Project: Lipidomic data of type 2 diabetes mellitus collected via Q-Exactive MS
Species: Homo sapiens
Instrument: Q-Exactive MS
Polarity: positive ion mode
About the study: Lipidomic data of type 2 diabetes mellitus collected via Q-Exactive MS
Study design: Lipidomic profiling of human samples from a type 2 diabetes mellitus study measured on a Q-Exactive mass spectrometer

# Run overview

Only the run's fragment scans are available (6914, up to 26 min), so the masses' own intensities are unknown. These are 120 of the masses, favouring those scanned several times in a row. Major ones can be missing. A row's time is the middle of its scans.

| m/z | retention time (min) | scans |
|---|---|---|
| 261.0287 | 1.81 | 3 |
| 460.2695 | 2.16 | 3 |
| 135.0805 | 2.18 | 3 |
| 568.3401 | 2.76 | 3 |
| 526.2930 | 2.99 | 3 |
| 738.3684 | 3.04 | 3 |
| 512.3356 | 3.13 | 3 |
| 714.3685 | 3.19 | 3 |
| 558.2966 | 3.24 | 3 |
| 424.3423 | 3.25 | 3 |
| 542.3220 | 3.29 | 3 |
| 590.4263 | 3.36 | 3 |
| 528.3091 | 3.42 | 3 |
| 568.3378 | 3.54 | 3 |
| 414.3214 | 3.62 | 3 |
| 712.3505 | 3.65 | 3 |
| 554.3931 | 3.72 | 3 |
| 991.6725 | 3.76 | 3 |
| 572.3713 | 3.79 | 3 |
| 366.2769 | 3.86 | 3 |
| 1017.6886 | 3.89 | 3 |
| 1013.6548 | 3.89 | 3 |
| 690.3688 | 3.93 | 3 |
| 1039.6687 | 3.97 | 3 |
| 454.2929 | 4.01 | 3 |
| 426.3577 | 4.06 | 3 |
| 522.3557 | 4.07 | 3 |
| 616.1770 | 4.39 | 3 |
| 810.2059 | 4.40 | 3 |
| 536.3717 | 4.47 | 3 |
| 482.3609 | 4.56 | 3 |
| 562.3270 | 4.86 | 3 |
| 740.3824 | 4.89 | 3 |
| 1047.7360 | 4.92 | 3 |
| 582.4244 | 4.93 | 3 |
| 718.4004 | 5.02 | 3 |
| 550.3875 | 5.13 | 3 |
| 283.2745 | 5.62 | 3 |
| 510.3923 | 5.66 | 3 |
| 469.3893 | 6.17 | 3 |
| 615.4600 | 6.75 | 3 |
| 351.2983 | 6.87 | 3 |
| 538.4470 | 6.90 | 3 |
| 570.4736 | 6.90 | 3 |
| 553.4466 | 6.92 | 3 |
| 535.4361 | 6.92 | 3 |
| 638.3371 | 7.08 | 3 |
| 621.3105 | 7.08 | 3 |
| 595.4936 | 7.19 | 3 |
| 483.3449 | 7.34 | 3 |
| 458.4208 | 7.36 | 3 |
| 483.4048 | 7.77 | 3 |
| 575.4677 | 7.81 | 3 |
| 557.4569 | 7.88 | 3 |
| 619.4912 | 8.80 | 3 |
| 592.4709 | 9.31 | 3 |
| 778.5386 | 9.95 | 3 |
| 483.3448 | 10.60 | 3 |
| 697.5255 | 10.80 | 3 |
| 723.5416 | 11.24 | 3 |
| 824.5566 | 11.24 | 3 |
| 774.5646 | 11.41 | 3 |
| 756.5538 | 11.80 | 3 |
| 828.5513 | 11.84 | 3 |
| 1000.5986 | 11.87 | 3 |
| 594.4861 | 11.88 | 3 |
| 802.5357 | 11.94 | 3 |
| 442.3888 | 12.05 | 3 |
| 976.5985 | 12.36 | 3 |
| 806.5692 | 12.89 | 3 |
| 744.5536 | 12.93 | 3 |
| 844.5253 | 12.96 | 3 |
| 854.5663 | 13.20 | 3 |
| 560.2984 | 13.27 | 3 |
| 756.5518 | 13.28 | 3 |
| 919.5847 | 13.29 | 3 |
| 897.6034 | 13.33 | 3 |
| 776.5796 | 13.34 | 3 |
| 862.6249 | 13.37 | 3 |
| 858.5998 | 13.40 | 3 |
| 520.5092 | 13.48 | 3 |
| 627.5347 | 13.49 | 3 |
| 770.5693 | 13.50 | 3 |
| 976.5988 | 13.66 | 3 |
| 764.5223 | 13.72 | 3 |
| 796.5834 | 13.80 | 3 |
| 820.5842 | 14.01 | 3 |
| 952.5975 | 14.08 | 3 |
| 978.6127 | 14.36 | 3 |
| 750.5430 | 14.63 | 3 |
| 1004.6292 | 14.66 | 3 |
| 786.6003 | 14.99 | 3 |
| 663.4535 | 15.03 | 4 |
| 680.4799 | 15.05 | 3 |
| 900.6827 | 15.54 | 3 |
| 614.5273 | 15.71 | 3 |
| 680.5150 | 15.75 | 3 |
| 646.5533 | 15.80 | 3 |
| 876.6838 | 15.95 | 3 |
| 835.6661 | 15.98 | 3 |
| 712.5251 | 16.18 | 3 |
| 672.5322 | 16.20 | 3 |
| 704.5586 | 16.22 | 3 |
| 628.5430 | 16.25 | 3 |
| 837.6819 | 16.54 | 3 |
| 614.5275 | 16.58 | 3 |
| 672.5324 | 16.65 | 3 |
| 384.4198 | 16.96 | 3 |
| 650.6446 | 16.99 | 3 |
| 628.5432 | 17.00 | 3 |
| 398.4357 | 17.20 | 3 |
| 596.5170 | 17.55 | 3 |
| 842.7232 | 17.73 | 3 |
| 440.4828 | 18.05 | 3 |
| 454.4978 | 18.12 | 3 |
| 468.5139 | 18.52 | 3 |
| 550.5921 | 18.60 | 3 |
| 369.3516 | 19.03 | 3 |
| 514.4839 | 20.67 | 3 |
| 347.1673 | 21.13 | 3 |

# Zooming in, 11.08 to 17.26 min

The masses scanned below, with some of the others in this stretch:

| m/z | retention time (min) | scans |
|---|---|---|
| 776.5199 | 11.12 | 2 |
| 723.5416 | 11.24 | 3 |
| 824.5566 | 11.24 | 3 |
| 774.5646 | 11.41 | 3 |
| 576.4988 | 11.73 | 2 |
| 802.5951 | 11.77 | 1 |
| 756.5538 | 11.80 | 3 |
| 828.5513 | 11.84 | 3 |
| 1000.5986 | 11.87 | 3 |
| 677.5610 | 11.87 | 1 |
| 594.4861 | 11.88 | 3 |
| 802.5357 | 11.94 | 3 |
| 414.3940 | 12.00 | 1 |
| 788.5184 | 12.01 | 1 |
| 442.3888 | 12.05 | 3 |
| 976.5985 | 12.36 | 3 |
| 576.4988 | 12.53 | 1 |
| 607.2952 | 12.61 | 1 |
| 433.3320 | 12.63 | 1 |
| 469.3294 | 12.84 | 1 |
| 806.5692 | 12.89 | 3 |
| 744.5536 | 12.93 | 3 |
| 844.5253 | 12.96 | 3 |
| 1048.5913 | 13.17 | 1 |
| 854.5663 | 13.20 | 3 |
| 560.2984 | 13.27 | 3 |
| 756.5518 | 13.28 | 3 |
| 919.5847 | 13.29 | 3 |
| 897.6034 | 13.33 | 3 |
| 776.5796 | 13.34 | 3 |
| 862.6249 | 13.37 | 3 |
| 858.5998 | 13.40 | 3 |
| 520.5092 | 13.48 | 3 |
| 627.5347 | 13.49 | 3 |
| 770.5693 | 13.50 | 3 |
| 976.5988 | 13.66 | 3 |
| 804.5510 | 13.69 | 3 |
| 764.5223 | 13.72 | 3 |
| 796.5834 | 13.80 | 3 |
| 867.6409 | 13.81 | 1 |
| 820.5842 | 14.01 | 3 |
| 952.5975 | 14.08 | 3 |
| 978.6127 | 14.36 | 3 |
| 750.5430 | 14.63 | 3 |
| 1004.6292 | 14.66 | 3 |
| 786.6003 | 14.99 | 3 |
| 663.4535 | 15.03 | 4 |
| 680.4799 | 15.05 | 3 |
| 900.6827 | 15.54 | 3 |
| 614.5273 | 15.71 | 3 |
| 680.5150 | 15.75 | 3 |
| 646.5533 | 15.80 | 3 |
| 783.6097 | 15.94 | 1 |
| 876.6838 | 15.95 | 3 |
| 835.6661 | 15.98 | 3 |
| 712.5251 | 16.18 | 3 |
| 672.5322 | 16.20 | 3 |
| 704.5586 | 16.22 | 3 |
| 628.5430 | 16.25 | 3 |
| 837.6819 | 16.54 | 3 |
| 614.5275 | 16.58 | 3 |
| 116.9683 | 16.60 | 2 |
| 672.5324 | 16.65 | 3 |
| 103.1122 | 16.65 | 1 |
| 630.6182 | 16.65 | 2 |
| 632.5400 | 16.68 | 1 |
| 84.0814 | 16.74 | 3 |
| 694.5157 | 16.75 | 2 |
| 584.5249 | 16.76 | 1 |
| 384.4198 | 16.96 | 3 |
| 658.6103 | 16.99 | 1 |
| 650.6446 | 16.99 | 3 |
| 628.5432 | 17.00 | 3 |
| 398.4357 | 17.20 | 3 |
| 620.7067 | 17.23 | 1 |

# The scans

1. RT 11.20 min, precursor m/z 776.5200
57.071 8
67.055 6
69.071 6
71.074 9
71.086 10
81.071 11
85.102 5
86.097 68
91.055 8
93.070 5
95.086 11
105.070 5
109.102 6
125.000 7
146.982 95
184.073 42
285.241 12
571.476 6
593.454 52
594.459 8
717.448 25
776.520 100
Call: C42H76NNaO8P+; most likely C42H76NO8P as [M+Na]+. No structure assigned. Likely class: Glycerophospholipids.
Peak assignments:
  57.071: C4H9+
  67.055: C5H7+
  69.071: C5H9+
  71.086: C5H11+
  81.071: C6H9+
  85.102: C6H13+
  86.097: C5H12N+
  91.055: C7H7+
  93.070: C7H9+
  95.086: C7H11+
  105.070: C8H9+
  109.102: C8H13+
  146.982: C2H5NaO4P+
  571.476: C37H63O4+
  717.448: C39H67NaO8P+ (C3H9N lost)
  776.520: precursor

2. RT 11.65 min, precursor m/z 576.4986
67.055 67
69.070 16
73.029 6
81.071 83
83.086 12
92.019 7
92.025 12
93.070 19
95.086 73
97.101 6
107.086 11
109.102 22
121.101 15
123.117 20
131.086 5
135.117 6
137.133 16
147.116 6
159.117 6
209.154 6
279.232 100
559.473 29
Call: C36H66NO4+; most likely C36H62O4 as [M+NH4]+. No structure assigned.
Peak assignments:
  67.055: C5H7+
  69.070: C5H9+
  73.029: C3H5O2+
  81.071: C6H9+
  83.086: C6H11+
  93.070: C7H9+
  95.086: C7H11+
  97.101: C7H13+
  107.086: C8H11+
  109.102: C8H13+
  121.101: C9H13+
  123.117: C9H15+
  131.086: C10H11+
  135.117: C10H15+
  137.133: C10H17+
  147.116: C11H15+
  159.117: C12H15+
  209.154: C13H21O2+
  279.232: C18H31O2+
  559.473: C36H63O4+ (NH3 lost)
Ranked candidates for C36H62O4 [M+NH4]+:
  0.07 CCCCCC=CCC=CCCCCCCCC(=O)OC(C=CC=CCCCCCCCC(=O)O)CCCCC
  0.06 CCCCCC=CCC=CCCCCCCCC(=O)OC(CCCCCCC=CCC=CCCCCC)C(=O)O
  0.87 not listed

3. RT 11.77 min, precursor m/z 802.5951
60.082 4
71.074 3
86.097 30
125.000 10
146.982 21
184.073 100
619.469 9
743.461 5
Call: Probably PC 36:2;O, C44H84NO9P, as [M+H]+.
Peak assignments:
  86.097: C5H12N+
  125.000: C2H6O4P+
  184.073: C5H15NO4P+

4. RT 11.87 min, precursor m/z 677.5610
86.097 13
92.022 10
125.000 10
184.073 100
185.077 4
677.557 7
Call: Lipid: SM 32:0;O2 (C37H77N2O6P, [M+H]+).
Peak assignments:
  86.097: C5H12N+
  125.000: C2H6O4P+
  184.073: C5H15NO4P+
  677.557: precursor

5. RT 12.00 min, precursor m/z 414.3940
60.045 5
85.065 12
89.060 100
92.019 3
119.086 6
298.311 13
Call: Ion formula probably C25H52NO3+.
Peak assignments:
  60.045: C2H6NO+
  85.065: C5H9O+
  119.086: C9H11+
  298.311: C19H40NO+ (C6H12O2 lost)

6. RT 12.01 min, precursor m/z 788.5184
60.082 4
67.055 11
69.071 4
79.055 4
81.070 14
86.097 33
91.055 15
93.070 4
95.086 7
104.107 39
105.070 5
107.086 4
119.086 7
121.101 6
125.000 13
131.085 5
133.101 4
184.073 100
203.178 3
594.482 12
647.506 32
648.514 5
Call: Ion formula probably C43H76NNaO8P+. This ion alone may not settle the call.
Peak assignments:
  67.055: C5H7+
  79.055: C6H7+
  81.070: C6H9+
  86.097: C5H12N+
  91.055: C7H7+
  95.086: C7H11+
  104.107: C5H14NO+
  105.070: C8H9+
  119.086: C9H11+
  121.101: C9H13+
  131.085: C10H11+
  647.506: C39H70NO4P+•
  648.514: C39H71NO4P+ (C4H5NaO4 lost)

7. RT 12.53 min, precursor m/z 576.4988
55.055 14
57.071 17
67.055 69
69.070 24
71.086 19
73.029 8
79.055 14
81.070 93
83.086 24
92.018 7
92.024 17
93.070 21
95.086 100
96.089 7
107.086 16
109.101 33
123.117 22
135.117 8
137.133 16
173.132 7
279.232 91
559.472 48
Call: C36H66NO4+; most likely C36H62O4 as [M+NH4]+. No structure assigned.
Peak assignments:
  55.055: C4H7+
  57.071: C4H9+
  67.055: C5H7+
  69.070: C5H9+
  71.086: C5H11+
  73.029: C3H5O2+
  79.055: C6H7+
  81.070: C6H9+
  83.086: C6H11+
  93.070: C7H9+
  95.086: C7H11+
  107.086: C8H11+
  109.101: C8H13+
  123.117: C9H15+
  135.117: C10H15+
  137.133: C10H17+
  173.132: C13H17+
  279.232: C18H31O2+
Ranked candidates for C36H62O4 [M+NH4]+:
  0.07 CCCCCC=CCC=CCCCCCCCC(=O)OC(C=CC=CCCCCCCCC(=O)O)CCCCC
  0.06 CCCCCC=CCC=CCCCCCCCC(=O)OC(CCCCCCC=CCC=CCCCCC)C(=O)O
  0.87 not listed

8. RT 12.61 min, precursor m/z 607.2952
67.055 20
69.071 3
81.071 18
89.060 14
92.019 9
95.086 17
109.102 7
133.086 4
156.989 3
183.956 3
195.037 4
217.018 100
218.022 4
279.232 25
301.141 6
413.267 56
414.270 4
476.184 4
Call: Low-mass fragments fit 109.102 C8H13+, 95.086 C7H11+, 89.060 C4H9O2+, 81.071 C6H9+, 67.055 C5H7+.

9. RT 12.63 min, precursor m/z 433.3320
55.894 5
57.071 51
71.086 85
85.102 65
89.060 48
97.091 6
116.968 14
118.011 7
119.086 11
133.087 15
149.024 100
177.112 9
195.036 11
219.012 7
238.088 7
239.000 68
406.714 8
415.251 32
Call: C27H45O4+; most likely C27H44O4 as [M+H]+. No structure assigned. Likely class: Benzene and substituted derivatives.
Peak assignments:
  57.071: C4H9+
  71.086: C5H11+
  85.102: C6H13+
  119.086: C9H11+
  149.024: C8H5O3+
Ranked candidates for C27H44O4 [M+H]+:
  0.14 CC(C)CCCCCCCOC(=O)c1ccccc1C(=O)OCCCCCCC(C)C
  0.09 2-O-decyl 1-O-nonyl benzene-1,2-dicarboxylate, CCCCCCCCCCOC(=O)c1ccccc1C(=O)OCCCCCCCCC
  0.77 not listed

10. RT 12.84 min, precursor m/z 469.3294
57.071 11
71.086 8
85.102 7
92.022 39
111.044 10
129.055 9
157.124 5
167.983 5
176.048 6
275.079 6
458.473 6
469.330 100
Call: Ion formula probably C28H46NaO4+. A better scan would help confirm this.
Peak assignments:
  57.071: C4H9+
  71.086: C5H11+
  85.102: C6H13+
  111.044: C6H7O2+
  129.055: C6H9O3+
  157.124: C9H17O2+
  176.048: C10H8O3+•
  469.330: precursor
Ranked candidates for C28H46O4 [M+Na]+:
  0.14 bis(2-propylheptyl) benzene-1,2-dicarboxylate, CCCCCC(CCC)COC(=O)c1ccccc1C(=O)OCC(CCC)CCCCC
  0.09 CCCCC(CCC)CCOC(=O)c1ccccc1C(=O)OCC(CCC)CC(C)CC
  0.09 bis(4-methyl-2-propylhexyl) benzene-1,2-dicarboxylate, CCCC(COC(=O)c1ccccc1C(=O)OCC(CCC)CC(C)CC)CC(C)CC
  0.05 bis(5-methyl-2-propan-2-ylhexyl) benzene-1,2-dicarboxylate, CC(C)CCC(COC(=O)c1ccccc1C(=O)OCC(CCC(C)C)C(C)C)C(C)C
  0.04 CCCCCC(CCC)COC(=O)c1ccccc1C(=O)OCC(CCC)CC(C)CC
  0.59 not listed

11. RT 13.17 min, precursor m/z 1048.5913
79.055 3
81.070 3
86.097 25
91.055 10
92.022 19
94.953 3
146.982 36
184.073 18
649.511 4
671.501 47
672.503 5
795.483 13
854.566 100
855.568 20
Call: Low-mass fragments fit 91.055 C7H7+, 86.097 C5H12N+.

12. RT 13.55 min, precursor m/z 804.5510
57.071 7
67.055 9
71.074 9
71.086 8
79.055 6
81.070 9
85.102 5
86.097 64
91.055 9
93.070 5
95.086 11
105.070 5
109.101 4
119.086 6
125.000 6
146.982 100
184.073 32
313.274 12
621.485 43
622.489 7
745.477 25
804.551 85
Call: C44H80NNaO8P+; most likely C44H80NO8P as [M+Na]+. No structure assigned. Likely class: Glycerophospholipids.
Peak assignments:
  57.071: C4H9+
  67.055: C5H7+
  71.086: C5H11+
  79.055: C6H7+
  81.070: C6H9+
  85.102: C6H13+
  86.097: C5H12N+
  91.055: C7H7+
  93.070: C7H9+
  95.086: C7H11+
  105.070: C8H9+
  109.101: C8H13+
  119.086: C9H11+
  146.982: C2H5NaO4P+
  313.274: C19H37O3+
  804.551: precursor

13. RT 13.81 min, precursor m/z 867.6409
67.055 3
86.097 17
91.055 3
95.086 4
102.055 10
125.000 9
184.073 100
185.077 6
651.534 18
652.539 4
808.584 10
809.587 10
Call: Low-mass fragments fit 102.055 C4H8NO2+, 86.097 C5H12N+.

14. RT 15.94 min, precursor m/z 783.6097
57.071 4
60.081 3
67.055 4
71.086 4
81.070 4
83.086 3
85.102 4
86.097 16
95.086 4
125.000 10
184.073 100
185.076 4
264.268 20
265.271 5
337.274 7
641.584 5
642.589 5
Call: Ion formula probably C45H85NO7P+. The selected precursor is its M+1 isotope peak.

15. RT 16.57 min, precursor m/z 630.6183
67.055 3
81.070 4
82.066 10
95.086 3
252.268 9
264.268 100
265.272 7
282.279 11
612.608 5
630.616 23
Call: Composition C42H80NO2+; not identified further.

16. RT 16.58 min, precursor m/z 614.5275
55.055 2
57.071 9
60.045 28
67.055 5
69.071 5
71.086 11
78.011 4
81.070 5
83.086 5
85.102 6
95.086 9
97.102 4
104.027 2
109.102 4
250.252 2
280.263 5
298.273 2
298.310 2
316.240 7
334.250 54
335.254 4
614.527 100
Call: Low-mass fragments fit 109.102 C8H13+, 97.102 C7H13+, 95.086 C7H11+, 85.102 C6H13+, 83.086 C6H11+, 81.070 C6H9+, 71.086 C5H11+, 69.071 C5H9+, 67.055 C5H7+.

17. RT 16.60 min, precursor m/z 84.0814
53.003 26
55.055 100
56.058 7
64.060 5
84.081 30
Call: Ion formula probably C5H10N+.
Peak assignments:
  55.055: C4H7+ (CH3N lost)
  84.081: precursor

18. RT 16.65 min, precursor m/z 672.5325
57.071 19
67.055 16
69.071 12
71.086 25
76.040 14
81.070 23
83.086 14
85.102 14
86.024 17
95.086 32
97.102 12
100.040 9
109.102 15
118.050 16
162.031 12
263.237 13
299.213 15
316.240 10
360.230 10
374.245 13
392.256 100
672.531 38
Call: Low-mass fragments fit 118.050 C4H8NO3+, 109.102 C8H13+, 100.040 C4H6NO2+, 97.102 C7H13+, 95.086 C7H11+, 86.024 C3H4NO2+, 85.102 C6H13+, 83.086 C6H11+, 81.070 C6H9+, 76.040 C2H6NO2+, 71.086 C5H11+, 69.071 C5H9+, 67.055 C5H7+.

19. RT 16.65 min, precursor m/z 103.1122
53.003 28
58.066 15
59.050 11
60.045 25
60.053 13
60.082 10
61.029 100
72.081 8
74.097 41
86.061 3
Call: Low-mass fragments fit 74.097 C4H12N+, 72.081 C4H10N+, 60.082 C3H10N+, 59.050 C3H7O+.

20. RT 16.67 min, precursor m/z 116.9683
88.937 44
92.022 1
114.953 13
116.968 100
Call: Reads as inorganic or metal-containing ion.

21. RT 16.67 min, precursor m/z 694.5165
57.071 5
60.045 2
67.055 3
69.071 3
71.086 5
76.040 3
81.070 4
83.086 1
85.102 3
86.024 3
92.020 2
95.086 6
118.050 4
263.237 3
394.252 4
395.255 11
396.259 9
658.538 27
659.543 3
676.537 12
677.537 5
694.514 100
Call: Low-mass fragments fit 118.050 C4H8NO3+, 95.086 C7H11+, 86.024 C3H4NO2+, 85.102 C6H13+, 83.086 C6H11+, 81.070 C6H9+, 76.040 C2H6NO2+, 71.086 C5H11+, 69.071 C5H9+, 67.055 C5H7+.

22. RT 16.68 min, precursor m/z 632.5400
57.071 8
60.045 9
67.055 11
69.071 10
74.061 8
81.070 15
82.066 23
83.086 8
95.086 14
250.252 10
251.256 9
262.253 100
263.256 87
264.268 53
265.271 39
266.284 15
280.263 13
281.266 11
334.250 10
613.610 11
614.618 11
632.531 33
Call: Low-mass fragments fit 95.086 C7H11+, 83.086 C6H11+, 82.066 C5H8N+, 81.070 C6H9+, 74.061 C3H8NO+, 69.071 C5H9+, 67.055 C5H7+, 60.045 C2H6NO+.

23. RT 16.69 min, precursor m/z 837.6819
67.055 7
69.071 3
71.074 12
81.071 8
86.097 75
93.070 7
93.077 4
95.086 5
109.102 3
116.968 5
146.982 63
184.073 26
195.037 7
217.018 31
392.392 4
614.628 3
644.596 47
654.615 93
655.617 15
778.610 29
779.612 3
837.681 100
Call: Ion formula probably C47H95N2NaO6P+.
Peak assignments:
  67.055: C5H7+
  81.071: C6H9+
  86.097: C5H12N+
  93.070: C7H9+
  95.086: C7H11+
  644.596: C40H79NNaO3+ (C7H16NO3P lost)
  778.610: C44H86NNaO6P+ (C3H9N lost)
  837.681: precursor

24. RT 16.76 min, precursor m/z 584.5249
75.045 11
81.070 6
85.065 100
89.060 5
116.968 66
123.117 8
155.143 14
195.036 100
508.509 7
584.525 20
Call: Low-mass fragments fit 123.117 C9H15+, 89.060 C4H9O2+, 85.065 C5H9O+, 81.070 C6H9+, 75.045 C3H7O2+.

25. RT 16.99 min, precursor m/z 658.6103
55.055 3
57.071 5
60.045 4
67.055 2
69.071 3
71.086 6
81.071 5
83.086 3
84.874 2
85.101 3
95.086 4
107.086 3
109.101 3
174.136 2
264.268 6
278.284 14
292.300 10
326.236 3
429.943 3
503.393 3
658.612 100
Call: Composition C41H81NNaO3+; not identified further. This ion alone may not settle the call.

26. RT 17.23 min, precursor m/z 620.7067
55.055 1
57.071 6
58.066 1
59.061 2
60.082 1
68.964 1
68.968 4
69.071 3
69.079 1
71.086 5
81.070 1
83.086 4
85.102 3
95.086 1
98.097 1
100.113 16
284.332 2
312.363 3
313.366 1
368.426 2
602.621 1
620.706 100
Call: Low-mass fragments fit 100.113 C6H14N+, 95.086 C7H11+, 85.102 C6H13+, 83.086 C6H11+, 81.070 C6H9+, 71.086 C5H11+, 69.071 C5H9+.

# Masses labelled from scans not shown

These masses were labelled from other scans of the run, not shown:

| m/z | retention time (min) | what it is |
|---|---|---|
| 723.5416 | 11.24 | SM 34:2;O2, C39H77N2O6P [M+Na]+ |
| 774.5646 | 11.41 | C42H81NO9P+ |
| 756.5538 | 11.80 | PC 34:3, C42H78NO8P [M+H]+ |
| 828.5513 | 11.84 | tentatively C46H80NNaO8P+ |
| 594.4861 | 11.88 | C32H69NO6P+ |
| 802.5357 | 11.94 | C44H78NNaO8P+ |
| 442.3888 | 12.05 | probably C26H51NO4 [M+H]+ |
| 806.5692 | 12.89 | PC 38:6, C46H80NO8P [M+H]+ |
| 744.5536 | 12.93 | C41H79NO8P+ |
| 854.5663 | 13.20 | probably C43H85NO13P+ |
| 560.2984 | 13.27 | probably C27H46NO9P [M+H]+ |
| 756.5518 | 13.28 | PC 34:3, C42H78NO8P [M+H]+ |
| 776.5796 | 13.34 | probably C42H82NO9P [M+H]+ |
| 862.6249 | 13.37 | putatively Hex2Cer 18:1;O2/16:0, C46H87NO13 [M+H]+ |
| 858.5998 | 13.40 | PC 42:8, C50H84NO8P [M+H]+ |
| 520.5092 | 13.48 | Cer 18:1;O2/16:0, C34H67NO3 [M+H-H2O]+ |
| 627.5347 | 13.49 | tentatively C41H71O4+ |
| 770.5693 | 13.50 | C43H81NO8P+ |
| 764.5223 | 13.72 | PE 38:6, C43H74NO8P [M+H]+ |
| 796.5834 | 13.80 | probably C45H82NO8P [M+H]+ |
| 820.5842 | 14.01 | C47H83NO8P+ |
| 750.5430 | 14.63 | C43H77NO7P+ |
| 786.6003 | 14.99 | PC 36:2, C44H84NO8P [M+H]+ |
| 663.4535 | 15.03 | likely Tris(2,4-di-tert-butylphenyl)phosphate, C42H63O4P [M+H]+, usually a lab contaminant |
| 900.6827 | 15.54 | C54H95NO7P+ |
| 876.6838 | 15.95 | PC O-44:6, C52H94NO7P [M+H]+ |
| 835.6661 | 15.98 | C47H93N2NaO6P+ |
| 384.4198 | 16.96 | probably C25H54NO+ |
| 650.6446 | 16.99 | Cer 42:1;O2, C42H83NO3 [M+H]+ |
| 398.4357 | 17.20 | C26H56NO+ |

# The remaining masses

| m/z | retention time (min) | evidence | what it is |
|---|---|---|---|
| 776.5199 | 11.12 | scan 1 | probably C42H76NO8P [M+Na]+ |
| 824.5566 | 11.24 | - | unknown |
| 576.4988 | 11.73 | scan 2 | probably C36H62O4 [M+NH4]+ |
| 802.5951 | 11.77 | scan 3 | likely PC 36:2;O, C44H84NO9P [M+H]+ |
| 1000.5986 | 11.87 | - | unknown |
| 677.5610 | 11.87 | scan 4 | SM 32:0;O2, C37H77N2O6P [M+H]+ |
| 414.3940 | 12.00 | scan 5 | tentatively C25H52NO3+ |
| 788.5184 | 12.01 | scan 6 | tentatively C43H76NNaO8P+ |
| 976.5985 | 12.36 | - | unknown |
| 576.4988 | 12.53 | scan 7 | probably C36H62O4 [M+NH4]+ |
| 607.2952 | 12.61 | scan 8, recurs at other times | unknown (perhaps background, or a peak's tail) |
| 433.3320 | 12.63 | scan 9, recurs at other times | probably C27H44O4 [M+H]+ (perhaps background, or a peak's tail) |
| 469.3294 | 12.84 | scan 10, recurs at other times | tentatively C28H46NaO4+ (perhaps background, or a peak's tail) |
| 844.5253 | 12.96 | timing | probably [M+K]+ of the molecule that gives 806.5692 (PC 38:6) |
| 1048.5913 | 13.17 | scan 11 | unknown |
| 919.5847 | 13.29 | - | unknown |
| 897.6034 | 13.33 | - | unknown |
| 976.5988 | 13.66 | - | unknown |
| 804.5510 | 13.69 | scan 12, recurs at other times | probably C44H80NO8P [M+Na]+ (perhaps background, or a peak's tail) |
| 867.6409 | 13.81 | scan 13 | unknown |
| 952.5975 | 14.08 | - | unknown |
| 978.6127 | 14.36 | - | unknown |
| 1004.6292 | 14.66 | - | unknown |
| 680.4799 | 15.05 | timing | probably [M+NH4]+ of the molecule that gives 663.4535 (likely Tris(2,4-di-tert-butylphenyl)phosphate), usually a lab contaminant |
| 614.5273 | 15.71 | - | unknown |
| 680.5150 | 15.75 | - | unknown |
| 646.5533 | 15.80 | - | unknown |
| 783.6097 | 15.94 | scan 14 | perhaps an isotope peak of C45H85NO7P+ |
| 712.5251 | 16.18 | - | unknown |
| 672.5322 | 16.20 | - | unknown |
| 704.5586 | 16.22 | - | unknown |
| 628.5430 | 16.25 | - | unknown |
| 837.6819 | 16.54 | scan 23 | tentatively C47H95N2NaO6P+ |
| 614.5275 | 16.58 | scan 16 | unknown |
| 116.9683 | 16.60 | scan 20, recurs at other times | probably an inorganic or metal-containing ion (perhaps background, or a peak's tail) |
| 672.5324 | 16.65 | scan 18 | unknown |
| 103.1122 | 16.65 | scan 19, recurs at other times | unknown (perhaps background, or a peak's tail) |
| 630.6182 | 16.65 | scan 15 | probably C42H80NO2+ |
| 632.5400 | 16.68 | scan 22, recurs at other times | unknown (perhaps background, or a peak's tail) |
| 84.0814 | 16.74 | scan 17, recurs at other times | tentatively C5H10N+ (perhaps background, or a peak's tail) |
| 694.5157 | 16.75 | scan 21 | unknown |
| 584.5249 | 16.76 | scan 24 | unknown |
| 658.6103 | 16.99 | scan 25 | probably C41H81NNaO3+ |
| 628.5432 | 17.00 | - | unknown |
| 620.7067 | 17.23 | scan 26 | unknown |

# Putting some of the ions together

- At 12.89 min, 2 masses probably come from one molecule, PC 38:6 (C46H80NO8P): 806.5692 [M+H]+ and 844.5253 [M+K]+.
- At 15.03 min, 2 masses probably come from one molecule, likely Tris(2,4-di-tert-butylphenyl)phosphate (C42H63O4P), usually a lab contaminant: 663.4535 [M+H]+ and 680.4799 [M+NH4]+.